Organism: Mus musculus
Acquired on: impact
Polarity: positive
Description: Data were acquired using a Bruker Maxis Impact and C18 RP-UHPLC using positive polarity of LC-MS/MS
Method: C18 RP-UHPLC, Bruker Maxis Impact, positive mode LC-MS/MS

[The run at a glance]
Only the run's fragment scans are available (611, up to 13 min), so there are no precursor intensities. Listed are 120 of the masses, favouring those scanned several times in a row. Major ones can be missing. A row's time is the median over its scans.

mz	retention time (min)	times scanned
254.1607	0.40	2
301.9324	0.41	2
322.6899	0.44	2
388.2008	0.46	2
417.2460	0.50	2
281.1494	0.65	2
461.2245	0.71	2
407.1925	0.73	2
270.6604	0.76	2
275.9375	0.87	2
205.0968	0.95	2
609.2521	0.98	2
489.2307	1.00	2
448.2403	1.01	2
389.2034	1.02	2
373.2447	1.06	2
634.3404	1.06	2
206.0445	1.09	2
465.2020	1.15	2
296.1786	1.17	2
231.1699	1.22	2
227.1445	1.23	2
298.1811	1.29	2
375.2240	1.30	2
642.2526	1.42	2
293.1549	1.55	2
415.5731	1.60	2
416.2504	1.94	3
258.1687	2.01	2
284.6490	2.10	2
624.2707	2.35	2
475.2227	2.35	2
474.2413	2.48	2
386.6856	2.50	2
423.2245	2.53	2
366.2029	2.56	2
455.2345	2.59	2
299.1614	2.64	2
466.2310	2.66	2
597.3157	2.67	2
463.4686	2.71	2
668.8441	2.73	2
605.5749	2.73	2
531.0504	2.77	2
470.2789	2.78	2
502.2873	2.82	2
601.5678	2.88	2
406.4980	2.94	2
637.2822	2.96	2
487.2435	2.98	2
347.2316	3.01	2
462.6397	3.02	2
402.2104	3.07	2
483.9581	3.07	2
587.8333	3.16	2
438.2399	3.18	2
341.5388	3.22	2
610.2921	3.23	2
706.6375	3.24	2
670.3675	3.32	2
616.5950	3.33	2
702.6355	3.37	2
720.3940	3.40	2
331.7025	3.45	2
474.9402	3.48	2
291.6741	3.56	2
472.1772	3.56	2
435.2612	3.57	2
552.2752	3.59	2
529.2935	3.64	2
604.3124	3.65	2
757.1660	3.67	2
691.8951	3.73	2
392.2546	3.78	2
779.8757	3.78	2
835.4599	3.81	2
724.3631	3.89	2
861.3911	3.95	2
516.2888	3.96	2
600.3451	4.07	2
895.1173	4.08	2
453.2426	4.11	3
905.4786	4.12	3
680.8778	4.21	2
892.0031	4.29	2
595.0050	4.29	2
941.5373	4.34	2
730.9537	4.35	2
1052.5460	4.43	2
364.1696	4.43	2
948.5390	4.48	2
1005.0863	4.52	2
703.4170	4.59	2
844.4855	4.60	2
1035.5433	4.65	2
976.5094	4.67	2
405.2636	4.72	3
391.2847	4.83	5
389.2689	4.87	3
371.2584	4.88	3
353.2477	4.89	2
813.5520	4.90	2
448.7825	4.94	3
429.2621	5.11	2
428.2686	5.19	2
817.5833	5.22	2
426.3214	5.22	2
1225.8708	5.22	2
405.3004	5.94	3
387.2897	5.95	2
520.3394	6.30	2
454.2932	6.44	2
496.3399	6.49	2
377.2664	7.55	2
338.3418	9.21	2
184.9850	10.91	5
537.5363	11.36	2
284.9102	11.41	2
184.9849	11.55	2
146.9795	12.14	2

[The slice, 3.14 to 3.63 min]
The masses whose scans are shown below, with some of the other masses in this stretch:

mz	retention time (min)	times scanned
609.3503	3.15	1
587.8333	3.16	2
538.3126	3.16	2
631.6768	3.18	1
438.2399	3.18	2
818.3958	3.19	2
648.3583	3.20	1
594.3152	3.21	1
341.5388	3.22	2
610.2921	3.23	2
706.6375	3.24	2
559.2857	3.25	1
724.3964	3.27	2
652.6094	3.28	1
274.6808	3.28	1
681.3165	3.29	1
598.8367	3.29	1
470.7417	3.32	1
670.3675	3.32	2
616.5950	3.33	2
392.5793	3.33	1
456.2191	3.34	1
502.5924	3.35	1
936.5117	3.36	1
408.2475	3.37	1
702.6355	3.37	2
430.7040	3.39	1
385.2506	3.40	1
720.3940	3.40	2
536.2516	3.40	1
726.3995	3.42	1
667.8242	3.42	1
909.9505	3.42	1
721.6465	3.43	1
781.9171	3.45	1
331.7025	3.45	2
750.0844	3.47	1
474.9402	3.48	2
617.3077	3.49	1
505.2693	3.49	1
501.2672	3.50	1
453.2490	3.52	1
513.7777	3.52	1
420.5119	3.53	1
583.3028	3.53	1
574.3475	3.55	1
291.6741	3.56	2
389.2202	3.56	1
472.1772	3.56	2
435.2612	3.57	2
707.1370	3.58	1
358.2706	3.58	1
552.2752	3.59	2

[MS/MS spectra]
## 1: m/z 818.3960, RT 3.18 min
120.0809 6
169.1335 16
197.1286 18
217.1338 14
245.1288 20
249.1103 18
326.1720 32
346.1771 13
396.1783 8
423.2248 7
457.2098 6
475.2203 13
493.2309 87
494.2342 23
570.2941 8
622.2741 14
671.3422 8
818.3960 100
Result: C38H56N7O13+; most likely C38H55N7O13 as [M+H]+. No structure assigned. Estimated probability 0.81.
Fragment ions:
169.1335 C9H17N2O+
197.1286 C10H17N2O2+
217.1338 C13H17N2O+
245.1288 C14H17N2O2+
249.1103 C12H15N3O3+•
326.1720 C16H20N7O+
346.1771 C19H20N7+
622.2741 C33H40N3O9+ (C5H16N4O4 lost)
818.3960 precursor
Chance of each structure for C38H55N7O13 [M+H]+:
CC(C)C(NC(=O)C1CCCN1)C(=O)NC(CCC(=O)O)C(=O)N1CCCC1C(=O)NC(Cc1ccccc1)C(=O)NC(C(=O)NC(CCC(=O)O)C(=O)O)C(C)O (in silico) 0.18
none of these 0.82

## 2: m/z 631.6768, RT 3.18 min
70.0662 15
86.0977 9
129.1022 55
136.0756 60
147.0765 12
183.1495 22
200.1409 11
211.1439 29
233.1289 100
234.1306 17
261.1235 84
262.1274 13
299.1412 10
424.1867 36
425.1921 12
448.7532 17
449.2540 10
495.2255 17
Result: Low-mass fragments fit 147.0765 C5H11N2O3+, 136.0756 C8H10NO+. Commonly read as 136.0756 (tyrosine immonium), though other structures fit. No formula scored well. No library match.

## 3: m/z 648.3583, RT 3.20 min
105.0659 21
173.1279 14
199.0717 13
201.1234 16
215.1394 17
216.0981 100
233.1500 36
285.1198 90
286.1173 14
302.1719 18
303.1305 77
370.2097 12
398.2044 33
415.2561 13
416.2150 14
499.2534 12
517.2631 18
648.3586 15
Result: C27H50N7O11+; most likely C27H49N7O11 as [M+H]+. No structure assigned. Estimated probability 0.88.
Fragment ions:
105.0659 C3H9N2O2+
173.1279 C8H17N2O2+
201.1234 C9H17N2O3+
215.1394 C10H19N2O3+
285.1198 C11H17N4O5+
286.1173 C15H16N3O3+
302.1719 C14H20N7O+
370.2097 C18H30N2O6+•
648.3586 precursor

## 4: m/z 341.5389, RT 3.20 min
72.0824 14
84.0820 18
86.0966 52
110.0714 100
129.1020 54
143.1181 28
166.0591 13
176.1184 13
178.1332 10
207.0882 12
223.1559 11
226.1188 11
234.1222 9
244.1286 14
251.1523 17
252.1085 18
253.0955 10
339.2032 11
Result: Low-mass fragments fit 86.0966 C5H12N+. Commonly read as 86.0966 (leucine or isoleucine immonium), though other structures fit. No formula scored well. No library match.

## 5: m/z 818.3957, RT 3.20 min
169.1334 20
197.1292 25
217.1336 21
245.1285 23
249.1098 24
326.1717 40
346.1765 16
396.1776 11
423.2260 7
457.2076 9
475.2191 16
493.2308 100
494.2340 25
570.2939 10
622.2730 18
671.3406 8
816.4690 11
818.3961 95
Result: C38H56N7O13+; most likely C38H55N7O13 as [M+H]+. No structure assigned. Estimated probability 0.81.
Fragment ions:
169.1334 C9H17N2O+
217.1336 C13H17N2O+
245.1285 C14H17N2O2+
249.1098 C10H13N6O2+
396.1776 C19H22N7O3+
423.2260 C25H31N2O4+
818.3961 precursor
Chance of each structure for C38H55N7O13 [M+H]+:
CC(C)C(NC(=O)C1CCCN1)C(=O)NC(CCC(=O)O)C(=O)N1CCCC1C(=O)NC(Cc1ccccc1)C(=O)NC(C(=O)NC(CCC(=O)O)C(=O)O)C(C)O (in silico) 0.18
none of these 0.82

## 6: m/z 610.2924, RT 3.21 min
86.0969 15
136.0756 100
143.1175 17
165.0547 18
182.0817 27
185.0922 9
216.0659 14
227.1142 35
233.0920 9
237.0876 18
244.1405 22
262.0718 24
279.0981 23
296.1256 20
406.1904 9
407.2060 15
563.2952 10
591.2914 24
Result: Low-mass fragments fit 143.1175 C7H15N2O+, 136.0756 C8H10NO+, 86.0969 C5H12N+. Commonly read as 136.0756 (tyrosine immonium), though other structures fit. No formula scored well. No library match.

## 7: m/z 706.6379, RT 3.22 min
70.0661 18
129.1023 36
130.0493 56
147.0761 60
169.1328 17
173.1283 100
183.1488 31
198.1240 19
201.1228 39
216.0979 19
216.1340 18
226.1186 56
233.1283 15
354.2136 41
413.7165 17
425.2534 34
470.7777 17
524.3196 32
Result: Low-mass fragments fit 173.1283 C8H17N2O2+, 147.0761 C5H11N2O3+, 130.0493 C5H8NO3+. No formula scored well. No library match.

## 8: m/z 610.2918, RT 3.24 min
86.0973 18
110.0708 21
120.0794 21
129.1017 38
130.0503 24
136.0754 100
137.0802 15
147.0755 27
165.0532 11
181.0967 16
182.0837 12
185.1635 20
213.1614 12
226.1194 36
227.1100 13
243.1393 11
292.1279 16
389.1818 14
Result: Tentative composition C36H40N3O6+. Estimated probability 0.54.
Fragment ions:
110.0708 C5H8N3+
130.0503 C5H8NO3+
136.0754 C8H10NO+
147.0755 C5H11N2O3+
165.0532 C7H7N3O2+•
181.0967 C9H13N2O2+
182.0837 C12H10N2+•
185.1635 C10H21N2O+
226.1194 C12H18O4+•
292.1279 C14H18N3O4+
389.1818 C21H27NO6+•

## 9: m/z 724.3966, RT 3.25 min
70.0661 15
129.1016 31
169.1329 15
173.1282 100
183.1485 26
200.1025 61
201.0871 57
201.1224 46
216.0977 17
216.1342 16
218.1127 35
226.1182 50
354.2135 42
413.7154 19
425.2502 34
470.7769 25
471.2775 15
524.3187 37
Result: Low-mass fragments fit 173.1282 C8H17N2O2+. No formula scored well. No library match.

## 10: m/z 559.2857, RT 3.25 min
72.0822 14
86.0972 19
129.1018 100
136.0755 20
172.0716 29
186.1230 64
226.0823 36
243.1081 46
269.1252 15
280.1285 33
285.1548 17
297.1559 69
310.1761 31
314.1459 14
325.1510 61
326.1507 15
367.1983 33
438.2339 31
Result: Low-mass fragments fit 136.0755 C8H10NO+. Commonly read as 136.0755 (tyrosine immonium), though other structures fit. No formula scored well. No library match.

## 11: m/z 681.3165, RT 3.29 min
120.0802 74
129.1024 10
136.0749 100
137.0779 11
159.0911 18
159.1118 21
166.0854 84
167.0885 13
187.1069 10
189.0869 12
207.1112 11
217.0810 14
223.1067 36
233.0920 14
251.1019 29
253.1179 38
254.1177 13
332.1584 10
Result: Low-mass fragments fit 159.0911 C10H11N2+. Commonly read as 159.0911 (tryptophan immonium), though other structures fit. No formula scored well. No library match.

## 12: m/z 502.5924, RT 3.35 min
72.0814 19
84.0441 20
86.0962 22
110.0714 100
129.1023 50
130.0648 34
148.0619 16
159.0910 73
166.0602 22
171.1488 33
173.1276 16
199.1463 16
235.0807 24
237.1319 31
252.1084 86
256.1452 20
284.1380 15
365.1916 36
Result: Low-mass fragments fit 171.1488 C9H19N2O+, 159.0910 C10H11N2+, 130.0648 C9H8N+, 86.0962 C5H12N+, 84.0441 C4H6NO+. Commonly read as 159.0910 (tryptophan immonium), 130.0648 (indole methylene), 86.0962 (leucine or isoleucine immonium), though other structures fit. No formula scored well. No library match.

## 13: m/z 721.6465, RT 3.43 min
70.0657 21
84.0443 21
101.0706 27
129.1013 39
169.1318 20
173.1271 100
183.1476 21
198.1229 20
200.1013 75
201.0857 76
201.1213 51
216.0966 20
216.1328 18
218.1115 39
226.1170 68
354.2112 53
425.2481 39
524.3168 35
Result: Low-mass fragments fit 101.0706 C4H9N2O+, 84.0443 C4H6NO+, 70.0657 C4H8N+. Commonly read as 84.0443 (glutamate or glutamine fragment), 70.0657 (proline immonium), though other structures fit. No formula scored well. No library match.

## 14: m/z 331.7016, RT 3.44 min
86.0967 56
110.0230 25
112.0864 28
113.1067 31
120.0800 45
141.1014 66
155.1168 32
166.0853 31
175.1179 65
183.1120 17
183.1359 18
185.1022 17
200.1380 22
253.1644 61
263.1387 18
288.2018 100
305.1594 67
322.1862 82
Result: Low-mass fragments fit 113.1067 C6H13N2+, 112.0864 C5H10N3+, 110.0230 C5H4NO2+, 86.0967 C5H12N+. Commonly read as 86.0967 (leucine or isoleucine immonium), though other structures fit. No formula scored well. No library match.

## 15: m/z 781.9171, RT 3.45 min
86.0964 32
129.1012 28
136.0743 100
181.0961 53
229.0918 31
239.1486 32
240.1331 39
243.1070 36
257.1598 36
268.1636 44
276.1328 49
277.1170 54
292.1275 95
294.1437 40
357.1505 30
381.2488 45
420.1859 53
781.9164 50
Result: Low-mass fragments fit 86.0964 C5H12N+. Commonly read as 86.0964 (leucine or isoleucine immonium), though other structures fit. No formula scored well. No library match.

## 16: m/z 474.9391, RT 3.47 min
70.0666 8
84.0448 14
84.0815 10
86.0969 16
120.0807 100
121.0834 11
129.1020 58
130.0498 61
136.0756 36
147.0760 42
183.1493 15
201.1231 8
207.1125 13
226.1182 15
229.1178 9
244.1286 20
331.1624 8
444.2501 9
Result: Low-mass fragments fit 147.0760 C5H11N2O3+, 136.0756 C8H10NO+, 130.0498 C5H8NO3+, 86.0969 C5H12N+, 84.0448 C4H6NO+. Commonly read as 136.0756 (tyrosine immonium), 86.0969 (leucine or isoleucine immonium), though other structures fit. No formula scored well. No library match.

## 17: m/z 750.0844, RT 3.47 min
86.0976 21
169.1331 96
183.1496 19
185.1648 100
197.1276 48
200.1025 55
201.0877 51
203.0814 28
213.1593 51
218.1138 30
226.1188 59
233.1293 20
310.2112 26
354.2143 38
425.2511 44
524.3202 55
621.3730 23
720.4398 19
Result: Low-mass fragments fit 169.1331 C9H17N2O+. No formula scored well. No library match.

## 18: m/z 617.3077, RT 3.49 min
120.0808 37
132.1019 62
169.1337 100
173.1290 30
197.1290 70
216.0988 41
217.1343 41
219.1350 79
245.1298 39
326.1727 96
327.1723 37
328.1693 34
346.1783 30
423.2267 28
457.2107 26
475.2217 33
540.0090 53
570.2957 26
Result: Low-mass fragments fit 169.1337 C9H17N2O+, 132.1019 C6H14NO2+. No formula scored well. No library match.

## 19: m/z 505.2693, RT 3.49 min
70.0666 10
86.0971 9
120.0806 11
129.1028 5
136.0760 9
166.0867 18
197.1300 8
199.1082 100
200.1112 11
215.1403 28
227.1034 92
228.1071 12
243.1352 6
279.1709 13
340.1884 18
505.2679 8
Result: Low-mass fragments fit 136.0760 C8H10NO+. No formula scored well. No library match.

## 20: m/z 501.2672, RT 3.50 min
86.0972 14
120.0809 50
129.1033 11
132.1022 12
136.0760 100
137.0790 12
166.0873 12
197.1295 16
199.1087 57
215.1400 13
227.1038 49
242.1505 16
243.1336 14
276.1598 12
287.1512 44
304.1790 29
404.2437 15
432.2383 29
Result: Low-mass fragments fit 136.0760 C8H10NO+, 132.1022 C6H14NO2+. Commonly read as 136.0760 (tyrosine immonium), though other structures fit. No formula scored well. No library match.

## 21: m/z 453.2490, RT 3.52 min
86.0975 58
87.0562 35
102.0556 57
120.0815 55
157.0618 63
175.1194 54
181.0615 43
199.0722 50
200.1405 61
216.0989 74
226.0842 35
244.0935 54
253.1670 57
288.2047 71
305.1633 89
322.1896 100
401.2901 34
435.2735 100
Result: No formula scored well. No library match.

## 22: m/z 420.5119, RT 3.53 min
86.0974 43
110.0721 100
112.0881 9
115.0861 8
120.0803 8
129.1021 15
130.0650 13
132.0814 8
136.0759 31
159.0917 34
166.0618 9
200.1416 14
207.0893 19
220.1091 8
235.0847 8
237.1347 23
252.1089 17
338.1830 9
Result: Low-mass fragments fit 159.0917 C10H11N2+, 136.0759 C8H10NO+, 130.0650 C9H8N+, 115.0861 C5H11N2O+. Commonly read as 159.0917 (tryptophan immonium), 136.0759 (tyrosine immonium), though other structures fit. No formula scored well. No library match.

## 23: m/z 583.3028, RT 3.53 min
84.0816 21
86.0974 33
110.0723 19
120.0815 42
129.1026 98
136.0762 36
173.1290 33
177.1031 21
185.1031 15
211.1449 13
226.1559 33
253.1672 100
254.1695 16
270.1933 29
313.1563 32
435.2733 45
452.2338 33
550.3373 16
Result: No formula scored well. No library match.

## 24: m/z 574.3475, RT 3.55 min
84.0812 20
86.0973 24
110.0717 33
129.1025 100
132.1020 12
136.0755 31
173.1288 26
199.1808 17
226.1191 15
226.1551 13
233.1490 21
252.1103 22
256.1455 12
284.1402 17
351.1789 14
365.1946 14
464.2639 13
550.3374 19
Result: Low-mass fragments fit 136.0755 C8H10NO+, 132.1020 C6H14NO2+, 84.0812 C5H10N+. Commonly read as 136.0755 (tyrosine immonium), 84.0812 (lysine or pipecolate immonium), though other structures fit. No formula scored well. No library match.

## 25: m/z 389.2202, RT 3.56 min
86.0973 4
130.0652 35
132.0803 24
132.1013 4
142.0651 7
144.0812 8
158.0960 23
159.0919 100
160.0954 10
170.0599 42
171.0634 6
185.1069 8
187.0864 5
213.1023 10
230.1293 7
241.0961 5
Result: [M+H]+ of C20H28N4O4; a weak lead is CC(C)CC(NC(=O)C(C)NC(=O)C(N)Cc1c[nH]c2ccccc12)C(=O)O or something close to it. Estimated probability 0.52.
Fragment ions:
130.0652 C9H8N+
132.0803 C9H10N+
132.1013 C6H14NO2+
142.0651 C10H8N+
144.0812 C10H10N+
158.0960 C11H12N+
159.0919 C10H11N2+
170.0599 C11H8NO+
185.1069 C12H13N2+
187.0864 C11H11N2O+
213.1023 C13H13N2O+ (C7H16N2O3 lost)
241.0961 C14H13N2O2+ (C6H16N2O2 lost)
Chance of each structure for C20H28N4O4 [M+H]+:
CC(C)CC(NC(=O)C(C)NC(=O)C(N)Cc1c[nH]c2ccccc12)C(=O)O 0.15
CCC(C)C(NC(=O)C(C)NC(=O)C(N)Cc1c[nH]c2ccccc12)C(=O)O 0.08
none of these 0.77

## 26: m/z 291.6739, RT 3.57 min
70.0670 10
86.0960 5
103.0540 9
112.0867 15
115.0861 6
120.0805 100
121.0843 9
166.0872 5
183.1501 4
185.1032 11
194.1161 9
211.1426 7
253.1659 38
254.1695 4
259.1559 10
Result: Low-mass fragments fit 86.0960 C5H12N+. No formula scored well. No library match.

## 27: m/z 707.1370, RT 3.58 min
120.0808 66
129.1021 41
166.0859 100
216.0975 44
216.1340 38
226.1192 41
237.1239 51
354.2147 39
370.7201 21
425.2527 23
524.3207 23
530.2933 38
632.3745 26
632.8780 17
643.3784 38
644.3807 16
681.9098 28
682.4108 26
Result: No formula scored well. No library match.

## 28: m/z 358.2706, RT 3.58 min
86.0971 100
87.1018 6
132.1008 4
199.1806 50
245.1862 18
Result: C18H36N3O4+; most likely C18H35N3O4 as [M+H]+. No structure assigned. This scan alone may not settle the call. Estimated probability 0.92.
Fragment ions:
86.0971 C5H12N+
132.1008 C6H14NO2+
199.1806 C11H23N2O+ (C7H13NO3 lost)
245.1862 C12H25N2O3+ (C6H11NO lost)
Chance of each structure for C18H35N3O4 [M+H]+:
Leu-leu-leu, CC(C)CC(N)C(=O)NC(CC(C)C)C(=O)NC(CC(C)C)C(=O)O 0.12
Leu-Leu-Ile, CCC(C)C(NC(=O)C(CC(C)C)NC(=O)C(N)CC(C)C)C(=O)O 0.03
Ile-Ile-Ile, CCC(C)C(N)C(=O)NC(C(=O)NC(C(=O)O)C(C)CC)C(C)CC 0.03
none of these 0.82

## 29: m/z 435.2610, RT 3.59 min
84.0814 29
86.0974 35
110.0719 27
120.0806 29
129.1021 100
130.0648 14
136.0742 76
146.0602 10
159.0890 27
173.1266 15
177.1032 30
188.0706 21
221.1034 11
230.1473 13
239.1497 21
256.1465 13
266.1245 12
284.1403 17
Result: C22H35N4O5+; most likely C22H34N4O5 as [M+H]+. No structure assigned. Estimated probability 0.93. Class: Polypeptides. This scan alone may not settle the call.
Fragment ions:
84.0814 C5H10N+
110.0719 C5H8N3+
130.0648 C9H8N+
136.0742 C6H8N4+•
146.0602 C9H8NO+
188.0706 C11H10NO2+
221.1034 C10H13N4O2+
239.1497 C11H19N4O2+ (C11H16O3 lost)
266.1245 C13H18N2O4+•
284.1403 C18H20O3+•
Chance of each structure for C22H34N4O5 [M+H]+:
CC(C)CC(NC(=O)C(Cc1ccccc1)NC(=O)CN)C(=O)NC(C(=O)O)C(C)C (in silico) 0.16
none of these 0.84

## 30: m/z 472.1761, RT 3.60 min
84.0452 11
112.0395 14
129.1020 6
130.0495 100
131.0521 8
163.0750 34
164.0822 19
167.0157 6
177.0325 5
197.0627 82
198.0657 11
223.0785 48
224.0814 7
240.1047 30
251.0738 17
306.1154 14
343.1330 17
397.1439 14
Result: [M+H]+ of C20H29N3O8S; a weak lead is CC(C)(C)c1cc(O)c(SCC(NC(=O)CCC(N)C(=O)O)C(=O)NCC(=O)O)cc1O or something close to it. Estimated probability 0.51. Class: Carboxylic acids and derivatives.
Fragment ions:
84.0452 C4H6NO+
112.0395 C5H6NO2+
130.0495 C5H8NO3+
163.0750 C10H11O2+
164.0822 C8H10N3O+
167.0157 C8H7O2S+
197.0627 C10H13O2S+
223.0785 C12H15O2S+
240.1047 C12H18NO2S+
251.0738 C13H15O3S+
306.1154 C16H20NO3S+ (C4H10N2O5 lost)
343.1330 C15H23N2O5S+ (C5H7NO3 lost)
Chance of each structure for C20H29N3O8S [M+H]+:
CC(C)(C)c1cc(O)c(SCC(NC(=O)CCC(N)C(=O)O)C(=O)NCC(=O)O)cc1O 0.12
none of these 0.88

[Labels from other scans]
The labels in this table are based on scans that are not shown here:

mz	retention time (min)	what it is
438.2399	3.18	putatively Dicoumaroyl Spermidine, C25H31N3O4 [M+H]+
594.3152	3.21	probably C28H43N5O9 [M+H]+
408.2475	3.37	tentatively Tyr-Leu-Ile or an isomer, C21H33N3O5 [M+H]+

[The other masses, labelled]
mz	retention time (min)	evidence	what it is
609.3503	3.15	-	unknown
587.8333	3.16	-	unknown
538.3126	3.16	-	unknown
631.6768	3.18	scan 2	unknown
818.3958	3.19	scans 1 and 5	probably C38H55N7O13 [M+H]+
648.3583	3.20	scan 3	probably C27H49N7O11 [M+H]+
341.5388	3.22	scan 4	unknown
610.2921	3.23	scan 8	tentatively C36H40N3O6+
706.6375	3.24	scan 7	unknown
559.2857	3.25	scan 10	unknown
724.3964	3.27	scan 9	unknown
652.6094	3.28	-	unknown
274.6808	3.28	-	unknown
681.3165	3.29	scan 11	unknown
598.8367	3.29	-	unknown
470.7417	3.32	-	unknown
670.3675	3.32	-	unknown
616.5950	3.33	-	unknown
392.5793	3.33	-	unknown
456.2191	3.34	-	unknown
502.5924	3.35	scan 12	unknown
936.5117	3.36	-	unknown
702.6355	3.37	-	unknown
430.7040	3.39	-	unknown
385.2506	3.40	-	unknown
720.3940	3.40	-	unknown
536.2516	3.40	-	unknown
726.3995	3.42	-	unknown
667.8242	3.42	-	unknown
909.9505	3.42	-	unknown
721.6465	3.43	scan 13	unknown
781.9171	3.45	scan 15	unknown
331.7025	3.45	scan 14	unknown
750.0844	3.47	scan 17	unknown
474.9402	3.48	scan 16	unknown
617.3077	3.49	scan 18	unknown
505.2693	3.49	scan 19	unknown
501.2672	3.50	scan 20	unknown
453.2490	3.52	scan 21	unknown
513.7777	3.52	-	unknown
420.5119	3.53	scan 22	unknown
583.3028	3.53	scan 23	unknown
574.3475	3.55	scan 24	unknown
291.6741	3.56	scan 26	unknown
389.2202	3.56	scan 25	tentatively CC(C)CC(NC(=O)C(C)NC(=O)C(N)Cc1c[nH]c2ccccc12)C(=O)O or an isomer, C20H28N4O4 [M+H]+
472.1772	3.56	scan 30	tentatively CC(C)(C)c1cc(O)c(SCC(NC(=O)CCC(N)C(=O)O)C(=O)NCC(=O)O)cc1O or an isomer, C20H29N3O8S [M+H]+
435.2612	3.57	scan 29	probably C22H34N4O5 [M+H]+
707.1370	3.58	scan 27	unknown
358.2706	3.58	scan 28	probably C18H35N3O4 [M+H]+
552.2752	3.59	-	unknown